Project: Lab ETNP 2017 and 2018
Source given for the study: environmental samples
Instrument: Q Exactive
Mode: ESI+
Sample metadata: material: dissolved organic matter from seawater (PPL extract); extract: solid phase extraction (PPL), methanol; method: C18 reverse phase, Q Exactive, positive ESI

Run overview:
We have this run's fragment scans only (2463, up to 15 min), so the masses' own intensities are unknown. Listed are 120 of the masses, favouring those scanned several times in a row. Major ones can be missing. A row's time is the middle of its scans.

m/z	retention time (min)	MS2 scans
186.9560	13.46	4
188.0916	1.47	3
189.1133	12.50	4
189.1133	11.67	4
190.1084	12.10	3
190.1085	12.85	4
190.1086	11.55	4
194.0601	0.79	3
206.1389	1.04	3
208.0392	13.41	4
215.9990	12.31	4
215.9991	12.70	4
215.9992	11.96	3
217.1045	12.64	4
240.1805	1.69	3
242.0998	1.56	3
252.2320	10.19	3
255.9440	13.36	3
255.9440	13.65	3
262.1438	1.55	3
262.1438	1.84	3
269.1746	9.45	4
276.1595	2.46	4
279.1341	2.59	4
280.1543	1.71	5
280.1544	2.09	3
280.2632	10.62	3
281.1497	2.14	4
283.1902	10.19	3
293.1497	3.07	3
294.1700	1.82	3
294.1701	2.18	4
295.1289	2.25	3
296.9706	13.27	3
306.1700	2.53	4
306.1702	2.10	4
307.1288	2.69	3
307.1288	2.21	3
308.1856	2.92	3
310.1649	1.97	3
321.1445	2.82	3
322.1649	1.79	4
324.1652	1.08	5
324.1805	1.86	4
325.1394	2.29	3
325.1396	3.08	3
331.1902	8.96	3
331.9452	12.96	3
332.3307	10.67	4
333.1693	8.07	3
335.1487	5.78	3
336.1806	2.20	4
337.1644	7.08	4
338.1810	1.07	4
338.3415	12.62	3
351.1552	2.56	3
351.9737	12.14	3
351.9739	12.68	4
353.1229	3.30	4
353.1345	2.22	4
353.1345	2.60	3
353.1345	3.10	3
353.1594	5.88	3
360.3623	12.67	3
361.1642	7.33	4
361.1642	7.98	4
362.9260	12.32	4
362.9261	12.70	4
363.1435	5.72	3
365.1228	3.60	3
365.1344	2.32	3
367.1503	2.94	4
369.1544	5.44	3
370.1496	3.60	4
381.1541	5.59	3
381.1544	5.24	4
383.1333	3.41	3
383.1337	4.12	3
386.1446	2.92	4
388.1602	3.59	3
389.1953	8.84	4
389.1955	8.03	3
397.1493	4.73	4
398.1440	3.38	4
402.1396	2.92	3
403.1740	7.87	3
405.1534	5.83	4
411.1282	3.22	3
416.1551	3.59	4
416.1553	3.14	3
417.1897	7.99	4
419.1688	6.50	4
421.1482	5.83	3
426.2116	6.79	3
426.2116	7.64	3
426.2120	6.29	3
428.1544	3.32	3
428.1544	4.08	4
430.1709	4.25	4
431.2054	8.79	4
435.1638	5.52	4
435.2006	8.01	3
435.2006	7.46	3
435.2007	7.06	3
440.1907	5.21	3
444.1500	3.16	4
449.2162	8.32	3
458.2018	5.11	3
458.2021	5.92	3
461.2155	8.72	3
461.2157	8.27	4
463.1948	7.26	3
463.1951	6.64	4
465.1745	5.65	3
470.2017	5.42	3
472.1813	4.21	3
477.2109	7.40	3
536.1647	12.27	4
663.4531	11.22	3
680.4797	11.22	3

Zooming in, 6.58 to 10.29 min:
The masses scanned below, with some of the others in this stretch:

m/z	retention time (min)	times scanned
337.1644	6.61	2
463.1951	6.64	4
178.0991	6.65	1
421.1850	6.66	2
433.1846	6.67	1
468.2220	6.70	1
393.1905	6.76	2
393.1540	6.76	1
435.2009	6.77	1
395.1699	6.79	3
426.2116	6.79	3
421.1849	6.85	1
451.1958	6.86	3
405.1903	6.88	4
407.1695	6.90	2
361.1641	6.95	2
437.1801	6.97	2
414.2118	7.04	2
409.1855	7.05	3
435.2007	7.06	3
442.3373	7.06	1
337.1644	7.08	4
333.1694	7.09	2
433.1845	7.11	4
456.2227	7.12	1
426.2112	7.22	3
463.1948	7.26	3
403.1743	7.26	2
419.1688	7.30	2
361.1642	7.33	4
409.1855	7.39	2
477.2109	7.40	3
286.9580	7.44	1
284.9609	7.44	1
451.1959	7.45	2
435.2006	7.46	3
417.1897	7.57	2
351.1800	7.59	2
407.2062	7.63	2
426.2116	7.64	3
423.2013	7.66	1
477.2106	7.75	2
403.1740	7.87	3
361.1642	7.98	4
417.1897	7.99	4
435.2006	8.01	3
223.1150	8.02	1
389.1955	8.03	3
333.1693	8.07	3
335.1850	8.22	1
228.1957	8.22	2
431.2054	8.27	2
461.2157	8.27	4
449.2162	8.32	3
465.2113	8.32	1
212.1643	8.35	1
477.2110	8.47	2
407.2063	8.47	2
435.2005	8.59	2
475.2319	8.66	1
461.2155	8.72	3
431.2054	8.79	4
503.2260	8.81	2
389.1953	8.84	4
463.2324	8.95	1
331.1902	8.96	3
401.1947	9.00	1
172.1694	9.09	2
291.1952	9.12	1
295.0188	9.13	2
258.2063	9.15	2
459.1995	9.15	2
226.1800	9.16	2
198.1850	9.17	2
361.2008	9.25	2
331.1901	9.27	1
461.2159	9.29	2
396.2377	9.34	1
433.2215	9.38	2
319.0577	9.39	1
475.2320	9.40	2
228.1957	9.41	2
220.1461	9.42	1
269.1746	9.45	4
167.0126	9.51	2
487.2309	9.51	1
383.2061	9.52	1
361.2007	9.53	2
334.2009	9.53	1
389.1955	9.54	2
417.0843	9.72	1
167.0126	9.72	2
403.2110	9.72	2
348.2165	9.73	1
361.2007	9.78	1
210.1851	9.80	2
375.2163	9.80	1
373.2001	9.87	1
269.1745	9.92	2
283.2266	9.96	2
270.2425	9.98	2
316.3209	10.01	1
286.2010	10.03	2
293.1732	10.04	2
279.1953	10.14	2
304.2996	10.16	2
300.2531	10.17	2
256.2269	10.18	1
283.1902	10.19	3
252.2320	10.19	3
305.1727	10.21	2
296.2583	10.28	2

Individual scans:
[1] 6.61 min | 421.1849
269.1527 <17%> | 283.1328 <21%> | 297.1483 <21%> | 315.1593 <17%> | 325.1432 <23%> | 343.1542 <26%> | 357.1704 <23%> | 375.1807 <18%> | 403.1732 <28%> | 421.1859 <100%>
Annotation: Losses from the precursor: CH2O2 to 375.1807. Ion C22H29O8+, likely [M+H]+ of C22H28O8; structure open.

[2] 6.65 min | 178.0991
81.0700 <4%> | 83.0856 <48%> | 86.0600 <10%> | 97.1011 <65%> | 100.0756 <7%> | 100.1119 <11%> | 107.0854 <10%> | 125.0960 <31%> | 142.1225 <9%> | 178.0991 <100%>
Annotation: Losses from the precursor: HCl to 142.1225. Tentatively 8-chlorooctanamide, NC(=O)CCCCCCCCl (C8H16ClNO, [M+H]+). Likely class: Fatty Acyls.
Ranked candidates for C8H16ClNO [M+H]+:
- 8-chlorooctanamide, NC(=O)CCCCCCCCl, p=64%
- not listed, p=36%

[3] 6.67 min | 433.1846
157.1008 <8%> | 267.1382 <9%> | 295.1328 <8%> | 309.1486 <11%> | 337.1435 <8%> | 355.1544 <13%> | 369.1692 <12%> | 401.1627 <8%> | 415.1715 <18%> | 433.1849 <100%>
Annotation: Losses from the precursor: CH2O2 + H2O to 369.1692. The ion is C23H29O8+. A better scan would help confirm this.

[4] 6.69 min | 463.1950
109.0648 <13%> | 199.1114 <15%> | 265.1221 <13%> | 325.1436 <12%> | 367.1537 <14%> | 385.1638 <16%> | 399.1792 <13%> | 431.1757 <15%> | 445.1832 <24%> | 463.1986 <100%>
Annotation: Losses from the precursor: CH2O2 + H2O to 399.1792. Best ion formula, uncertain: C24H31O9+. A better scan would help confirm this.

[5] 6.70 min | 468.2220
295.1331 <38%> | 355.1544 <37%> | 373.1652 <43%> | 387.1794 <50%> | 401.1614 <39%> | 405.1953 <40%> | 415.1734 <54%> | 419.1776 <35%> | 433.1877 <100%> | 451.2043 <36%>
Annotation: Assigned ions: 387.1794 C22H27O6+, 373.1652 C21H25O6+. Ion C23H34NO9+, likely [M+NH4]+ of C23H30O9; structure open.

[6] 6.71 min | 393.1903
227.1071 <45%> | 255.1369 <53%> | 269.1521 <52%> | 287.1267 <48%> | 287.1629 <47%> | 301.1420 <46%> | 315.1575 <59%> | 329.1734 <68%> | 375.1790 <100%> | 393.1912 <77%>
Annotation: Losses from the precursor: H2O to 375.1790, CH2O2 + H2O to 329.1734. Ion C21H29O7+, likely [M+H]+ of C21H28O7; structure open.

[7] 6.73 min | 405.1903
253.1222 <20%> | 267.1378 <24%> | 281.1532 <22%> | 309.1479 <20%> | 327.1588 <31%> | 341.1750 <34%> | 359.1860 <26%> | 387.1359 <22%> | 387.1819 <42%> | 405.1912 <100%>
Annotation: Losses from the precursor: CH2O2 to 359.1860, CH2O2 + H2O to 341.1750. Peaks explained: 359.1860 C21H27O5+, 341.1750 C21H25O4+, 327.1588 C20H23O4+, 309.1479 C20H21O3+, 281.1532 C19H21O2+, 267.1378 C18H19O2+. Ion C22H29O7+, likely [M+H]+ of C22H28O7; structure open.

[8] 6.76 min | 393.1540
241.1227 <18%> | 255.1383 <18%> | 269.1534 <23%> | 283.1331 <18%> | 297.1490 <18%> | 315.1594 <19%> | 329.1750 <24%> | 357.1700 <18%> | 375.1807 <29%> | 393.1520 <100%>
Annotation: Peaks explained: 315.1594 C19H23O4+, 269.1534 C18H21O2+. Ion C20H25O8+, likely [M+H]+ of C20H24O8; structure open.

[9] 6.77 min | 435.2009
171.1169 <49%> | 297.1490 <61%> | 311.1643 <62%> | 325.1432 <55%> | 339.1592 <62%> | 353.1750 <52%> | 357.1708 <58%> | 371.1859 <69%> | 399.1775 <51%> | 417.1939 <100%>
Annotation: Losses from the precursor: CH2O2 + H2O to 371.1859. Fragment formulas: 371.1859 C22H27O5+, 311.1643 C20H23O3+. Best ion formula, uncertain: C23H31O8+.

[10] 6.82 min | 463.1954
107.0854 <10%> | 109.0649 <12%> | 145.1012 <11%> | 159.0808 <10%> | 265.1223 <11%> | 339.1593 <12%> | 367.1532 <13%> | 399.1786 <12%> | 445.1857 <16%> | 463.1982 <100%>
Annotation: Losses from the precursor: H2O to 445.1857, CH2O2 + H2O to 399.1786. Fragments: 445.1857 C24H29O8+, 367.1532 C22H23O5+, 339.1593 C21H23O4+, 265.1223 C18H17O2+, 145.1012 C11H13+, 109.0649 C7H9O+. Best ion formula, uncertain: C24H31O9+.

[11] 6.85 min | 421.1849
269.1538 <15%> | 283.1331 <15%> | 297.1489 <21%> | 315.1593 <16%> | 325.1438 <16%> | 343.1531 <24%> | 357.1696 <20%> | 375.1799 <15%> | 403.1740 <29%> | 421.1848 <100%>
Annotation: Ion C22H29O8+, likely [M+H]+ of C22H28O8; structure open.

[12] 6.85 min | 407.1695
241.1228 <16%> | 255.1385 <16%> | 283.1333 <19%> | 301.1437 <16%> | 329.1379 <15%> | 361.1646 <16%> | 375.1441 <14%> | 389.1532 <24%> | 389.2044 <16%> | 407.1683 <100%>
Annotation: Losses from the precursor: CH4O to 375.1441, CH2O2 to 361.1646. Assigned product ions: 361.1646 C20H25O6+, 283.1333 C18H19O3+. Best ion formula, uncertain: C21H27O8+.

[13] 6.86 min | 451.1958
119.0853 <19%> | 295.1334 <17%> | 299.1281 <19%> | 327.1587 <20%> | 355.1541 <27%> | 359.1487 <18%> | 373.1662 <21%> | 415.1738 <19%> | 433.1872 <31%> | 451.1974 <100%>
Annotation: Losses from the precursor: 2 H2O to 415.1738. The ion is C23H31O9+.

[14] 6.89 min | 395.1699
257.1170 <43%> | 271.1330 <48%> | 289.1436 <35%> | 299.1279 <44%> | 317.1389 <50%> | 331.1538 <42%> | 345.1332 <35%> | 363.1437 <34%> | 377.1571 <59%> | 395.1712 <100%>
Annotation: Losses from the precursor: CH4O to 363.1437, CH2O2 + H2O to 331.1538. Ion C20H27O8+, likely [M+H]+ of C20H26O8; structure open.

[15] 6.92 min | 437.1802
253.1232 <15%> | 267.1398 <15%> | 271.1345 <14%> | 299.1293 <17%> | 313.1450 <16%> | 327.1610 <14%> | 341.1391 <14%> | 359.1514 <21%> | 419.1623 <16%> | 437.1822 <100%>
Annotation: Ion C22H29O9+, likely [M+H]+ of C22H28O9; structure open.

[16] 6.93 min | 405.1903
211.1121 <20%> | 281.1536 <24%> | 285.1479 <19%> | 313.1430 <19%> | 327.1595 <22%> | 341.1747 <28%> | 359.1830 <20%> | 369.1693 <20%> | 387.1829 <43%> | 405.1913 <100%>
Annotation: Losses from the precursor: 2 H2O to 369.1693, CH2O2 + H2O to 341.1747. Ion C22H29O7+, likely [M+H]+ of C22H28O7; structure open.

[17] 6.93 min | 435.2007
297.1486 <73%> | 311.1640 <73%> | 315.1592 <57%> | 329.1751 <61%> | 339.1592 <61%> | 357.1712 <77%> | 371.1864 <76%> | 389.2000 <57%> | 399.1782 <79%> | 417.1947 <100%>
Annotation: Best ion formula, uncertain: C23H31O8+. Likely class: Prenol lipids.

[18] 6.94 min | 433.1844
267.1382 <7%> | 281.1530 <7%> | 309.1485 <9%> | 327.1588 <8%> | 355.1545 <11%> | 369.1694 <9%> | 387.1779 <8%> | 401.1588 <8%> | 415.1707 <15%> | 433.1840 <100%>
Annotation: Losses from the precursor: CH4O to 401.1588, CH2O2 + H2O to 369.1694. Ion C23H29O8+, likely [M+H]+ of C23H28O8; structure open. A better scan would help confirm this.
Ranked candidates for C23H28O8 [M+H]+:
- Salvinorin A, COC(=O)C1CC(OC(C)=O)C(=O)C2C1(C)CCC1C(=O)OC(c3ccoc3)CC12C, p=23%
- COCC1OC(=O)C2COC3C(=O)C4=C(C(OC(C)=O)CC5(C)C(=O)CCC45)C1(C)C23, p=7%
- C=C1C(=O)OC(COC)C2(C)C1=C(O)C(=O)C1C3CCC(=O)C3(C)CC(OC(C)=O)C12, p=4%
- COC(=O)C1=CCC23CCC(C(C)(C=CC=C(C)C(=O)O)OC2=O)C3(C(=O)OC)CC1, p=4%
- not listed, p=62%

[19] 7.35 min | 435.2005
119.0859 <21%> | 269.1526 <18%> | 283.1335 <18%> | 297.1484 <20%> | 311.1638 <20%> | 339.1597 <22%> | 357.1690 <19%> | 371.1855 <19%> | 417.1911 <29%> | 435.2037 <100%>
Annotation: Ion C23H31O8+, likely [M+H]+ of C23H30O8; structure open. Likely class: Prenol lipids.

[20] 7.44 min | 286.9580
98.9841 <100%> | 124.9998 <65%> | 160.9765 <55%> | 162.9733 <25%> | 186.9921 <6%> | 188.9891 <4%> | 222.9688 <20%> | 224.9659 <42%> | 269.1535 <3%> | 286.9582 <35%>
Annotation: [M+H]+ of C6H12Cl3O4P, probably Tris(2-chloroethyl) phosphate, O=P(OCCCl)(OCCCl)OCCCl. Likely class: Organic phosphoric acids and derivatives. The selected precursor is its M+2 isotope peak.

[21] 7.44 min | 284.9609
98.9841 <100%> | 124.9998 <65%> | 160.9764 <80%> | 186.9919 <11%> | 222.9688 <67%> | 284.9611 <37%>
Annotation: Neutral formula C6H12Cl3O4P ([M+H]+); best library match Tris(2-chloroethyl) phosphate, SMILES C(CCl)OP(=O)(OCCCl)OCCCl. (Organic phosphoric acids and derivatives)

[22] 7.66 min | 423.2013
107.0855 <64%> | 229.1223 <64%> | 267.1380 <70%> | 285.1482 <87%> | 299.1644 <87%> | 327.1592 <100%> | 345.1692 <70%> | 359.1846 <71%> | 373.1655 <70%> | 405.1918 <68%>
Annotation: Fragment formulas: 327.1592 C20H23O4+, 299.1644 C19H23O3+, 285.1482 C18H21O3+. Ion C22H31O8+, likely [M+H]+ of C22H30O8; structure open.

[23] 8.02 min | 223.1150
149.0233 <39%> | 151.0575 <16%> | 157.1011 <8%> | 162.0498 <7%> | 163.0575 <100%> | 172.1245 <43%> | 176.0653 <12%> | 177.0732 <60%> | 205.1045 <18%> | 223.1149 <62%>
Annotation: Ion C13H19OS+, likely [M+H]+ of C13H18OS; structure open. Likely class: Thiophenols.

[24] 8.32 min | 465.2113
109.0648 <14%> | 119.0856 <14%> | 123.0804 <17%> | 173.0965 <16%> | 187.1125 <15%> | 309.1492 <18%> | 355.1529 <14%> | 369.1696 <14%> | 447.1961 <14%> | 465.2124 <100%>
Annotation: Best ion formula, uncertain: C24H33O9+.
Ranked candidates for C24H32O9 [M+H]+:
- CC(=O)OCC12C(O)C(OC(C)=O)C(C)C3(CC(c4ccoc4)OC3O)C1CCCC21CO1, p=10%
- not listed, p=90%

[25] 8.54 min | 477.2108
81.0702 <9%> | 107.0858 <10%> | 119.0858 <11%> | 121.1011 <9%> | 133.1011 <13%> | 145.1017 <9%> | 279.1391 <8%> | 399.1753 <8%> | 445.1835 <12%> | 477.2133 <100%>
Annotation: Best ion formula, uncertain: C25H33O9+. A better scan would help confirm this.

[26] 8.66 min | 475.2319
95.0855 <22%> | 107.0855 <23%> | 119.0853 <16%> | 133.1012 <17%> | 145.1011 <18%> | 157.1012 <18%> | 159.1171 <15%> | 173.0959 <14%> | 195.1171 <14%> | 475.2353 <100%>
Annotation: Best ion formula, uncertain: C26H35O8+.

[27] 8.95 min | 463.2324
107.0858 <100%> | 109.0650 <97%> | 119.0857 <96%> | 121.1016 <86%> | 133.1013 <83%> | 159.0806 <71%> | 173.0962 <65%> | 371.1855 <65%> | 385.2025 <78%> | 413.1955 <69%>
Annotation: Best ion formula, uncertain: C25H35O8+.

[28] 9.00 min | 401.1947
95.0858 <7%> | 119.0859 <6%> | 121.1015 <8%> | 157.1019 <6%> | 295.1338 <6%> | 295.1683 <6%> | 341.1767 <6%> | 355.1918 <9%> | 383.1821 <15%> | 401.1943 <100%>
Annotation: Best ion formula, uncertain: C23H29O6+. A better scan would help confirm this.

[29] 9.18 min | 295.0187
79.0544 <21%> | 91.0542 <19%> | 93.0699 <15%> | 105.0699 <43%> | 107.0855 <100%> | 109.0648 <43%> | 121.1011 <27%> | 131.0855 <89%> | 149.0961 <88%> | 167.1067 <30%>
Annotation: By mass alone: 93.0699 C7H9+, 91.0542 C7H7+, 79.0544 C6H7+. Possible markers: 91.0542 (benzyl or tropylium). No confident formula. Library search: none.

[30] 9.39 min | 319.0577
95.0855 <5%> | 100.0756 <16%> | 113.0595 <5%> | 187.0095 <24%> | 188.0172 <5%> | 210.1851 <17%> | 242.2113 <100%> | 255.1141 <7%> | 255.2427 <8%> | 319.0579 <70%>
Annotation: By mass alone: 100.0756 C5H10NO+, 95.0855 C7H11+. No confident formula. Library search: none.

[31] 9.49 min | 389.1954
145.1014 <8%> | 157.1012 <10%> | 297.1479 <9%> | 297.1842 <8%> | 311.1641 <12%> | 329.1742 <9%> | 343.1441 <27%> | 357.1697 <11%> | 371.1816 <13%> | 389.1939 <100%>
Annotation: Losses from the precursor: CH4O to 357.1697, C2H4O2 to 329.1742. Ion C22H29O6+, likely [M+H]+ of C22H28O6; structure open.

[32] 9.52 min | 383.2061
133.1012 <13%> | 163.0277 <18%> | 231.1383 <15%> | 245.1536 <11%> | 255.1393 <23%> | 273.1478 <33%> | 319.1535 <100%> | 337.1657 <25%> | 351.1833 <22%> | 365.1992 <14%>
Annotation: Best ion formula, uncertain: C20H31O7+.

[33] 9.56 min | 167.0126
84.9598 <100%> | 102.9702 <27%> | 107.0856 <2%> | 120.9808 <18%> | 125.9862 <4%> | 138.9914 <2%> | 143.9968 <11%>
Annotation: Likely inorganic or metal-containing ion.

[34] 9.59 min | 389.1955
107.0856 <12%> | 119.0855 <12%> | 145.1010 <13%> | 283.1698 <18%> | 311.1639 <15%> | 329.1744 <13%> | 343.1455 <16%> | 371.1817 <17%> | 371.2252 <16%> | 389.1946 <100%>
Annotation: Losses from the precursor: C2H4O2 to 329.1744. Assigned ions: 329.1744 C20H25O4+, 311.1639 C20H23O3+, 283.1698 C19H23O2+, 145.1010 C11H13+, 119.0855 C9H11+, 107.0856 C8H11+. [M+H]+ of C22H28O6, probably Quassin, COC1=CC(C)C2CC3OC(=O)CC4C(C)=C(OC)C(=O)C(C2(C)C1=O)C34C.
Ranked candidates for C22H28O6 [M+H]+:
- Quassin, COC1=CC(C)C2CC3OC(=O)CC4C(C)=C(OC)C(=O)C(C2(C)C1=O)C34C, p=78%
- not listed, p=22%

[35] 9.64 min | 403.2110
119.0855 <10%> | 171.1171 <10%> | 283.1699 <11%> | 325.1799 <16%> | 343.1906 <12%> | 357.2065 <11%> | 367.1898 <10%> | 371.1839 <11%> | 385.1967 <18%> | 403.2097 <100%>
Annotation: Losses from the precursor: CH4O to 371.1839, 2 H2O to 367.1898, CH2O2 to 357.2065, C2H4O2 to 343.1906. Fragments: 367.1898 C23H27O4+, 357.2065 C22H29O4+, 343.1906 C21H27O4+, 325.1799 C21H25O3+, 283.1699 C19H23O2+, 119.0855 C9H11+. The ion is C23H31O6+.

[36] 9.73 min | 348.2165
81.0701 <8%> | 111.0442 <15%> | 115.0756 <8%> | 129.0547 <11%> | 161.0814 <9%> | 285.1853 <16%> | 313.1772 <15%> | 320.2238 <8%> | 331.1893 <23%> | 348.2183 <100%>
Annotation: Losses from the precursor: NH3 to 331.1893. Assigned ions: 285.1853 C19H25O2+, 129.0547 C6H9O3+, 111.0442 C6H7O2+. The ion is C20H30NO4+.

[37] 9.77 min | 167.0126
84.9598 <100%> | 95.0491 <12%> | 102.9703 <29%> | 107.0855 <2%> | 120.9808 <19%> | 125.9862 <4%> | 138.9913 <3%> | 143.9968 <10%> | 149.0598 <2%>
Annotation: Likely inorganic or metal-containing ion.

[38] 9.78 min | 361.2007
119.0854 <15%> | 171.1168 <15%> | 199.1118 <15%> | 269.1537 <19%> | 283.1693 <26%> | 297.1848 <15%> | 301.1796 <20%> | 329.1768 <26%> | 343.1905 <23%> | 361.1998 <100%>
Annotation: Losses from the precursor: H2O to 343.1905, C2H4O2 to 301.1796, CH2O2 + H2O to 297.1848. The ion is C21H29O5+.

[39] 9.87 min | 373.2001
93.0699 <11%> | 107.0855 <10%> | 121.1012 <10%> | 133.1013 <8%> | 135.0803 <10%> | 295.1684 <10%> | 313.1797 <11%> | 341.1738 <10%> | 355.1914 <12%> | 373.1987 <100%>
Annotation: Losses from the precursor: CH4O to 341.1738, C2H4O2 to 313.1797. Best ion formula, uncertain: C22H29O5+.

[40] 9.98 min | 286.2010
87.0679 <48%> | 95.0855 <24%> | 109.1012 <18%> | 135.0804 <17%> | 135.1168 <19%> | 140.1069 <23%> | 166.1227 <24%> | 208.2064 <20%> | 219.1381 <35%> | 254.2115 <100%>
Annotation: The ion is C15H28NO4+.

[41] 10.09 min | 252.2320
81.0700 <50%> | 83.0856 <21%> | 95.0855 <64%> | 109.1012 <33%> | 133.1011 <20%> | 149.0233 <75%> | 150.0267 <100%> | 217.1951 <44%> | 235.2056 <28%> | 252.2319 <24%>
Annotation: Losses from the precursor: NH3 to 235.2056, H2O + NH3 to 217.1951. Best ion formula, uncertain: C16H30NO+.

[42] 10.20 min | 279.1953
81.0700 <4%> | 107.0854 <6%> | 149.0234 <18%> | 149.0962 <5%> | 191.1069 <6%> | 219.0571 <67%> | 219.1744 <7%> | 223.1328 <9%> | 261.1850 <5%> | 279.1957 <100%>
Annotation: Losses from the precursor: C4H8 to 223.1328, C2H4O2 to 219.1744. The ion is C17H27O3+.

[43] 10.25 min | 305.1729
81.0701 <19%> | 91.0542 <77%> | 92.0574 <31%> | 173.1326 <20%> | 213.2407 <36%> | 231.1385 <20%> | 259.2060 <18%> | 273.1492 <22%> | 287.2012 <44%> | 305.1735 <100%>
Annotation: Best ion formula, uncertain: C16H26NaO4+. Another ion of the same compound would help confirm this.

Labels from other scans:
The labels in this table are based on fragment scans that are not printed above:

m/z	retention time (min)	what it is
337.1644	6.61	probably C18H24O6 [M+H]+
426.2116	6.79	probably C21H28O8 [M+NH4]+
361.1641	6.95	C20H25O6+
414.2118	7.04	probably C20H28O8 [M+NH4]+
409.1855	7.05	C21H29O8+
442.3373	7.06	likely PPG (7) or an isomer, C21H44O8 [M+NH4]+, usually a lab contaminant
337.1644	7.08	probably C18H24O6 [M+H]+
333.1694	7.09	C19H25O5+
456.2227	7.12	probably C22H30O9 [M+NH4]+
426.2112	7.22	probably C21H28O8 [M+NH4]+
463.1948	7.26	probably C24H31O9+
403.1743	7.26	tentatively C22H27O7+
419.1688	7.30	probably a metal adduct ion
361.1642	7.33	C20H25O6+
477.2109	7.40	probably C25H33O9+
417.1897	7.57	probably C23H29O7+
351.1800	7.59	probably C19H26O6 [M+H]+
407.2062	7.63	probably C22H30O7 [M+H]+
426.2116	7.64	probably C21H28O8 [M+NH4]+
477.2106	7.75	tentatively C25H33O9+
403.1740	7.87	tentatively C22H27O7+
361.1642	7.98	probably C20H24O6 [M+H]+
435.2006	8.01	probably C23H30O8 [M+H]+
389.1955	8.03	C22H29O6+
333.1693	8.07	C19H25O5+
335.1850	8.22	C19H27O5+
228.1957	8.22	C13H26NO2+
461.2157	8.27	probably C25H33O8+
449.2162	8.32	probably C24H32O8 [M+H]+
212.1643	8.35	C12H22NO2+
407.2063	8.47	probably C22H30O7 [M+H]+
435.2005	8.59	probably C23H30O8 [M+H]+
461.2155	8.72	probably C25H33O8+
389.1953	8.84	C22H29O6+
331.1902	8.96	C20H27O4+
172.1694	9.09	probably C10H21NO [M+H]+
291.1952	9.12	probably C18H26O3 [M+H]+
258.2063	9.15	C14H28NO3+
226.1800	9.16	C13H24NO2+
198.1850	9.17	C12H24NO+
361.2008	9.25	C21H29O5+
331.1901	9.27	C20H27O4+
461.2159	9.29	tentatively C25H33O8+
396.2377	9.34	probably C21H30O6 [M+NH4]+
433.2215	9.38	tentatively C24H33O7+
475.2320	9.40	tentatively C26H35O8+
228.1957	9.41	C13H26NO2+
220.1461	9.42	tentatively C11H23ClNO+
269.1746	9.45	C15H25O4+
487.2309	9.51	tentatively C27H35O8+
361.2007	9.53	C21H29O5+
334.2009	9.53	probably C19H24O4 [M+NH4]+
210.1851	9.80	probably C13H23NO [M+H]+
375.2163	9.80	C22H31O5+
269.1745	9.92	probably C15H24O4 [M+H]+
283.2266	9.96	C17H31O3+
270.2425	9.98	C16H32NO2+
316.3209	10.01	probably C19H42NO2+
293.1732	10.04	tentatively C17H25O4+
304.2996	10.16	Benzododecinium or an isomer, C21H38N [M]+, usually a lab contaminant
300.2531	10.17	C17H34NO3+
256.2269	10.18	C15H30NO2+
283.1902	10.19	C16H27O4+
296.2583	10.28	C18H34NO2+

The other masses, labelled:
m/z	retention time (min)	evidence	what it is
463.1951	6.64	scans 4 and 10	tentatively C24H31O9+
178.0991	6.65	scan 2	tentatively 8-chlorooctanamide, C8H16ClNO [M+H]+
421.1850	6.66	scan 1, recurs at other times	probably C22H28O8 [M+H]+ (perhaps background, or a peak's tail)
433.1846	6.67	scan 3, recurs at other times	probably C23H29O8+ (perhaps background, or a peak's tail)
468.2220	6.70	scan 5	probably C23H30O9 [M+NH4]+
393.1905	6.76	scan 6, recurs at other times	probably C21H28O7 [M+H]+ (perhaps background, or a peak's tail)
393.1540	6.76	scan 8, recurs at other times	probably C20H24O8 [M+H]+ (perhaps background, or a peak's tail)
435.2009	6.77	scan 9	tentatively C23H31O8+
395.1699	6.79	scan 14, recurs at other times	probably C20H26O8 [M+H]+ (perhaps background, or a peak's tail)
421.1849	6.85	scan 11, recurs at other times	probably C22H28O8 [M+H]+ (perhaps background, or a peak's tail)
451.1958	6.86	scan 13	C23H31O9+
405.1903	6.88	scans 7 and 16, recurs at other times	probably C22H28O7 [M+H]+ (perhaps background, or a peak's tail)
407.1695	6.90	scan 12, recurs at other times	tentatively C21H27O8+ (perhaps background, or a peak's tail)
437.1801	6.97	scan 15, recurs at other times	probably C22H28O9 [M+H]+ (perhaps background, or a peak's tail)
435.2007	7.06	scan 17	tentatively C23H31O8+
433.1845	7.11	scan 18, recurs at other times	probably C23H28O8 [M+H]+ (perhaps background, or a peak's tail)
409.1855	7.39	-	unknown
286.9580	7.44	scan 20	perhaps an isotope peak of C6H13Cl3O4P+
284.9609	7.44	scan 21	putatively Tris(2-chloroethyl) phosphate, C6H12Cl3O4P [M+H]+, usually a lab contaminant
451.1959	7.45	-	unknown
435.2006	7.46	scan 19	probably C23H30O8 [M+H]+
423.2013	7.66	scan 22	probably C22H30O8 [M+H]+
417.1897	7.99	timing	probably [M+H-H2O]+ of the molecule that gives 435.2006 (C23H30O8)
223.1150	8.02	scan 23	probably C13H18OS [M+H]+
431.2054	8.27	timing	probably [M+H-H2O]+ of the molecule that gives 449.2162 (C24H32O8)
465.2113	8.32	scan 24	tentatively C24H33O9+
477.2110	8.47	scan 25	tentatively C25H33O9+
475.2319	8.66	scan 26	tentatively C26H35O8+
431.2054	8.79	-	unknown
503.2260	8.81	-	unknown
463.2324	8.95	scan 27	tentatively C25H35O8+
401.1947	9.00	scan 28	tentatively C23H29O6+
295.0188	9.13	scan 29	unknown
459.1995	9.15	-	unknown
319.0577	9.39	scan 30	unknown
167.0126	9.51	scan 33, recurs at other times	probably an inorganic or metal-containing ion (perhaps background, or a peak's tail)
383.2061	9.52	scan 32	tentatively C20H31O7+
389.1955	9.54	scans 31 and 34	likely Quassin, C22H28O6 [M+H]+
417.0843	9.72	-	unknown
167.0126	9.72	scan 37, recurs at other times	probably an inorganic or metal-containing ion (perhaps background, or a peak's tail)
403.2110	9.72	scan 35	C23H31O6+
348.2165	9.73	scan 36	C20H30NO4+
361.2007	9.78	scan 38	C21H29O5+
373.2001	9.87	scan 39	tentatively C22H29O5+
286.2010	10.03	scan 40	C15H28NO4+
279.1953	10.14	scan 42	probably C17H27O3+
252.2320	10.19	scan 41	tentatively C16H30NO+
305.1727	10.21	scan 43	tentatively C16H26NaO4+

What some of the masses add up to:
- At 8.01 min, 2 masses probably come from one molecule, C23H30O8: 435.2006 [M+H]+ and 417.1897 [M+H-H2O]+.
- At 8.32 min, 2 masses probably come from one molecule, C24H32O8: 449.2162 [M+H]+ and 431.2054 [M+H-H2O]+.